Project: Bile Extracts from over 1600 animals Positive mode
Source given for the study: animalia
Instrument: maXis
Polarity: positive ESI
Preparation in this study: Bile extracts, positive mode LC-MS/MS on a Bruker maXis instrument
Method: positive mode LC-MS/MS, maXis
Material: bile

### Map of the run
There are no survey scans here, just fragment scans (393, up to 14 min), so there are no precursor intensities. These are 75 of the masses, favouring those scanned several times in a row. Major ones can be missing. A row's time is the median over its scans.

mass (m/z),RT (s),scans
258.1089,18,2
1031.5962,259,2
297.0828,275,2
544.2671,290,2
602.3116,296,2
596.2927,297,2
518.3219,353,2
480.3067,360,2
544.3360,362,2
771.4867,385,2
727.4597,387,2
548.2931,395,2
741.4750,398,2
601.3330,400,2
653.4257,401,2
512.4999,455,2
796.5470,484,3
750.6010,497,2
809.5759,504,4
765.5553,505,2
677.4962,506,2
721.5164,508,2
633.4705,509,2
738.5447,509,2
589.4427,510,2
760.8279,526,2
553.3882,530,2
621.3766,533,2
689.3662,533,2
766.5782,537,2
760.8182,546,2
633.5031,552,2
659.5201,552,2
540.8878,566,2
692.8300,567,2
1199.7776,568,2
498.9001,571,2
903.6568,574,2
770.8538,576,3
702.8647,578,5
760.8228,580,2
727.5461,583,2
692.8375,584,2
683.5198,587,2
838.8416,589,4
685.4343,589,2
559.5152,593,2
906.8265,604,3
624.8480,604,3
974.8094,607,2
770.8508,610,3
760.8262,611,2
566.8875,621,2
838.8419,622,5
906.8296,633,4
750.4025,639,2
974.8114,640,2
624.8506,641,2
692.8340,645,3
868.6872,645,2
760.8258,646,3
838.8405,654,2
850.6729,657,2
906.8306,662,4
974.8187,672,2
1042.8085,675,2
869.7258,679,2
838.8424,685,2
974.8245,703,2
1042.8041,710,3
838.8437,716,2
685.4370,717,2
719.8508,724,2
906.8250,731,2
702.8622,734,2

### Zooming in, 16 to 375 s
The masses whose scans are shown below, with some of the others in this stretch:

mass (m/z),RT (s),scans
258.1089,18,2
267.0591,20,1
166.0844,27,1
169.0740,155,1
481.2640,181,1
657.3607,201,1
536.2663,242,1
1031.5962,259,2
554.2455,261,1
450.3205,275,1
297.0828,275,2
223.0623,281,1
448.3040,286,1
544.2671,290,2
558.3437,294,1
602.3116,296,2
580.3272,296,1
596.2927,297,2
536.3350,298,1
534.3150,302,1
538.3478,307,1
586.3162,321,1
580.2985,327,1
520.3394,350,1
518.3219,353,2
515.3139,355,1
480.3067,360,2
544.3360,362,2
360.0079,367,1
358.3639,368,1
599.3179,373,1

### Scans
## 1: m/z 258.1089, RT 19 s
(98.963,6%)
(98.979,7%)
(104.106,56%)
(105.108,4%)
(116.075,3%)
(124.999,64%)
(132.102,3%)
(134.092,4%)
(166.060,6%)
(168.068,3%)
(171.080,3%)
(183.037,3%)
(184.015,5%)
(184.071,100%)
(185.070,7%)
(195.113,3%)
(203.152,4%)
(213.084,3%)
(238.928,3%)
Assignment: Ion formula C8H21NO6P+; adduct and structure open. This scan alone may not settle the call.
Peak assignments: 104.106 C5H14NO+; 124.999 C2H6O4P+

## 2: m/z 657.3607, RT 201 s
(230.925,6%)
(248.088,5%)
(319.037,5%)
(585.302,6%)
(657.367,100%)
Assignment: Ion formula probably C28H58NaO15+. Another ion of the same compound would help confirm this.

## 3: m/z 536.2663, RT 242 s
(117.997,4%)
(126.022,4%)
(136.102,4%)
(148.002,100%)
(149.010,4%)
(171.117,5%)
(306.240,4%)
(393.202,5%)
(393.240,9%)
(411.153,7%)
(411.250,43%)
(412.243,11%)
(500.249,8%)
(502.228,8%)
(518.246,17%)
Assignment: Tentatively CC(CCC(=O)NCCS(=O)(=O)O)C1CCC2C3C(O)CC4CC(O)CCC4(C)C3CC(=O)C12C or a related isomer (C26H43NO7S, [M+Na]+). Class: Steroids and steroid derivatives.
Peak assignments: 171.117 C13H15+; 411.250 C24H36NaO4+; 412.243 C23H35NNaO4+

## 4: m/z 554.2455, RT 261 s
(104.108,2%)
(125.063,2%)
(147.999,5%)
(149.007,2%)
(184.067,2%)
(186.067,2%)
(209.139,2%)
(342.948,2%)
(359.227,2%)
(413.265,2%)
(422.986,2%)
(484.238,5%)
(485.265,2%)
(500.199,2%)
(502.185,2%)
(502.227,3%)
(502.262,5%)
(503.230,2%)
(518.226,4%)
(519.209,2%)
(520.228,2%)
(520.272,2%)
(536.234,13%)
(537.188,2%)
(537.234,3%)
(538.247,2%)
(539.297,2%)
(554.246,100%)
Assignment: Ion formula probably C29H36N3O8+. This scan alone may not settle the call.

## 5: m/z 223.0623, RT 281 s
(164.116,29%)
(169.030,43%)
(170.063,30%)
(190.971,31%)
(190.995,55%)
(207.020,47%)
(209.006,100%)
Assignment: Likely siloxane background ion. This scan alone may not settle the call.

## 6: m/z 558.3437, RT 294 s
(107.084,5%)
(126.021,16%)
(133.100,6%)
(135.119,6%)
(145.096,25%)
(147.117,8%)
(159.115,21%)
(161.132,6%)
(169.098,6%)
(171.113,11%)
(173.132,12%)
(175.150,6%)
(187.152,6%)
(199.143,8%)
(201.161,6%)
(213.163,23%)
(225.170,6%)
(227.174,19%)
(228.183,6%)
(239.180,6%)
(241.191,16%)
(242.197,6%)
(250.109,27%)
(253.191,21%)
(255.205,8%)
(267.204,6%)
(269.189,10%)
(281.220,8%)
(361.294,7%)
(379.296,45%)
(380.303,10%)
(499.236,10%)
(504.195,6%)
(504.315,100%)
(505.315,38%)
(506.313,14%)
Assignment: Tentatively CC(CCCC(C)C1CCC2C3C(O)CC4CC(O)CCC4(C)C3CC(O)C12C)C(=O)NCCS(=O)(=O)O or a related isomer (C29H51NO7S, [M+H]+). Class: Steroids and steroid derivatives.
Peak assignments: 107.084 C8H11+; 126.021 C2H8NO3S+; 147.117 C11H15+; 161.132 C12H17+; 173.132 C13H17+; 187.152 C11H23S+; 213.163 C16H21+; 239.180 C18H23+; 269.189 C19H25O+; 379.296 C27H39O+; 504.315 C29H46NO4S+ (3 H2O lost); 505.315 C26H49O7S+ (C3H3N lost); 506.313 C25H48NO7S+ (C4H4 lost)
Candidates for C29H51NO7S [M+H]+, with the chance of each: CC(CCCC(C)C1CCC2C3C(O)CC4CC(O)CCC4(C)C3CC(O)C12C)C(=O)NCCS(=O)(=O)O: 27%; CC(CCCC(C)C1C(O)CC2C3C(O)CC4CC(O)CCC4(C)C3CCC21C)C(=O)NCCS(=O)(=O)O (in silico): 6%; CC(CCCC(C)C1CCC2C3C(O)CC4CC(O)CC(O)C4(C)C3CCC12C)C(=O)NCCS(=O)(=O)O: 5%; none of these: 62%

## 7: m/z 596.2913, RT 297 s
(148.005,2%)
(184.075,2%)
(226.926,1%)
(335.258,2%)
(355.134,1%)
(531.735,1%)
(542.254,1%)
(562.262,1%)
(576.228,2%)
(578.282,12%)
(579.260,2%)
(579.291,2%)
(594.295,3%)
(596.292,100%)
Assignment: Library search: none. Formula candidates: C34H41F3N3OS+, score 0.23. Neutral losses: H2O to 578.282.

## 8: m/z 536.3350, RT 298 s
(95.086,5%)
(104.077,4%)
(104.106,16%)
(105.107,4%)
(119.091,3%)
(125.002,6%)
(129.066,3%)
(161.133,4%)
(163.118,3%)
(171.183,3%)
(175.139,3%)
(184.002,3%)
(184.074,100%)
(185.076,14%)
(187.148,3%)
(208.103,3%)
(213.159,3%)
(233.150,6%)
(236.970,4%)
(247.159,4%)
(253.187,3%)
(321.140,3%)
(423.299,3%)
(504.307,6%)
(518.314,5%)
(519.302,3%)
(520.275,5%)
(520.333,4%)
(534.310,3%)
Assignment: Likely the lipid PC 18:1 (C26H50NO8P, [M+H]+).
Peak assignments: 95.086 C7H11+; 104.106 C5H14NO+; 161.133 C12H17+; 184.074 C5H15NO4P+; 504.307 C25H47NO7P+ (CH4O lost)

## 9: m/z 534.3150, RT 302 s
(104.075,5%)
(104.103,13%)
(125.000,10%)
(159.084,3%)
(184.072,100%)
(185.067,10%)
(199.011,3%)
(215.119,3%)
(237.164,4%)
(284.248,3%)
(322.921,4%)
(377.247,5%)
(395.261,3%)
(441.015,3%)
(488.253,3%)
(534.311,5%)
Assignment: Tentatively the lipid PC 18:2 (C26H48NO8P, [M+H]+).
Peak assignments: 125.000 C2H6O4P+; 184.072 C5H15NO4P+; 185.067 C8H11NO4+•; 377.247 C19H38O5P+

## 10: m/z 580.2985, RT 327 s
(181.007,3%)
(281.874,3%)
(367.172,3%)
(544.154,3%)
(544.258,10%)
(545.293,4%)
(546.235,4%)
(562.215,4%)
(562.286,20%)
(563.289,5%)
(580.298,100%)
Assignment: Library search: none. Formula candidates: C28H48NNaO8P+, score 0.14. Neutral losses: H2O to 562.286.

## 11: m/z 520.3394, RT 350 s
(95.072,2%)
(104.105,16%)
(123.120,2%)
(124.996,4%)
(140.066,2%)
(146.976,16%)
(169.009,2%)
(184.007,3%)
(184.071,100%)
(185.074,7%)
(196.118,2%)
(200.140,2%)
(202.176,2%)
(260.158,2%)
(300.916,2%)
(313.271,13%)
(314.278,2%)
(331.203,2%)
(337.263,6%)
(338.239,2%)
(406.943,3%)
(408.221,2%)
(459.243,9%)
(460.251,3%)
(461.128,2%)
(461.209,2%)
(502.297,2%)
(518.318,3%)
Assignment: Ion formula C26H51NO7P+; adduct and structure open. This scan alone may not settle the call.

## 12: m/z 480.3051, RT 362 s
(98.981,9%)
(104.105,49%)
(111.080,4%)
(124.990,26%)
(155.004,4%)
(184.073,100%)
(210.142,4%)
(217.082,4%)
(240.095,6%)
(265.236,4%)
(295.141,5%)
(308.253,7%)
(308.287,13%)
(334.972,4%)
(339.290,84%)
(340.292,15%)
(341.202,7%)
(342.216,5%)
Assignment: Ion formula C23H47NO7P+; adduct and structure open. Class: Glycerophospholipids. This scan alone may not settle the call.
Peak assignments: 111.080 C7H11O+; 184.073 C5H15NO4P+; 217.082 C6H18O6P+; 339.290 C21H39O3+

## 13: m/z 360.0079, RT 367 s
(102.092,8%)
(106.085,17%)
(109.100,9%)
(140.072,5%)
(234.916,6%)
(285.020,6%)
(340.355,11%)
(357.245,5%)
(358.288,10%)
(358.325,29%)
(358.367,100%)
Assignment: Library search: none. Formula: undetermined. Low-mass fragments fit 106.085 C4H12NO2+, 102.092 C5H12NO+.

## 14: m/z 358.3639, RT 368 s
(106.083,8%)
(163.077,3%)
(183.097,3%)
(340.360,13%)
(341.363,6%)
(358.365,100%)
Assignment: Ion formula C22H48NO2+; adduct and structure open. This scan alone may not settle the call.

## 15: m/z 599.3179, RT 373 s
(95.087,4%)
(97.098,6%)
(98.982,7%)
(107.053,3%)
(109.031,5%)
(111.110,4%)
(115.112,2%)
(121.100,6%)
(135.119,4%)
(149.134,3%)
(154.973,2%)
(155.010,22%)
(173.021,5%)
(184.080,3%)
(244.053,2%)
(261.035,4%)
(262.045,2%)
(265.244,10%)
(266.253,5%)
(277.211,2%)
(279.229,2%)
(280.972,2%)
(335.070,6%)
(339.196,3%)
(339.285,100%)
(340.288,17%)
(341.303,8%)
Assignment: Ion formula C27H52O12P+; adduct and structure open. This scan alone may not settle the call.

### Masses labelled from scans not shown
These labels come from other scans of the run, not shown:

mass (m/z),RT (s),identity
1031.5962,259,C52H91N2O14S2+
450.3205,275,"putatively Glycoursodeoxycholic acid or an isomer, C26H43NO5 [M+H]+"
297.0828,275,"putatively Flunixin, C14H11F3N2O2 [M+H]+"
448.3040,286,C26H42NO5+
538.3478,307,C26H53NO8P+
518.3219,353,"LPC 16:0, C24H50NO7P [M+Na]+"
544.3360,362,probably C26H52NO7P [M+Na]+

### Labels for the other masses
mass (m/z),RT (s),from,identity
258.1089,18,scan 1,probably C8H21NO6P+
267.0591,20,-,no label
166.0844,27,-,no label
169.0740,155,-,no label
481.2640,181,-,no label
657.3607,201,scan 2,tentatively C28H58NaO15+
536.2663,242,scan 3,"tentatively CC(CCC(=O)NCCS(=O)(=O)O)C1CCC2C3C(O)CC4CC(O)CCC4(C)C3CC(=O)C12C or an isomer, C26H43NO7S [M+Na]+"
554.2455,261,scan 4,tentatively C29H36N3O8+
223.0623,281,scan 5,probably a siloxane background ion
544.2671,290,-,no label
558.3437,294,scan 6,"tentatively CC(CCCC(C)C1CCC2C3C(O)CC4CC(O)CCC4(C)C3CC(O)C12C)C(=O)NCCS(=O)(=O)O or an isomer, C29H51NO7S [M+H]+"
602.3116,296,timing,probably [M+2Na-H]+ of the molecule that gives 558.3437 (C29H51NO7S)
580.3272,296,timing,probably [M+Na]+ of the molecule that gives 558.3437 (C29H51NO7S)
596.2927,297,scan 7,no label
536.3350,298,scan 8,"likely PC 18:1, C26H50NO8P [M+H]+"
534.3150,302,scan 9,"tentatively PC 18:2, C26H48NO8P [M+H]+"
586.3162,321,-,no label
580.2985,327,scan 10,no label
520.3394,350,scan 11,probably C26H51NO7P+
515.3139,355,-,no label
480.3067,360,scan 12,probably C23H47NO7P+
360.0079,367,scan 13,no label
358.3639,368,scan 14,probably C22H48NO2+
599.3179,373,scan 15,probably C27H52O12P+

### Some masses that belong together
- At 294 s, 3 masses probably come from one molecule, tentatively CC(CCCC(C)C1CCC2C3C(O)CC4CC(O)CCC4(C)C3CC(O)C12C)C(=O)NCCS(=O)(=O)O or an isomer (C29H51NO7S): 558.3437 [M+H]+, 580.3272 [M+Na]+ and 602.3116 [M+2Na-H]+.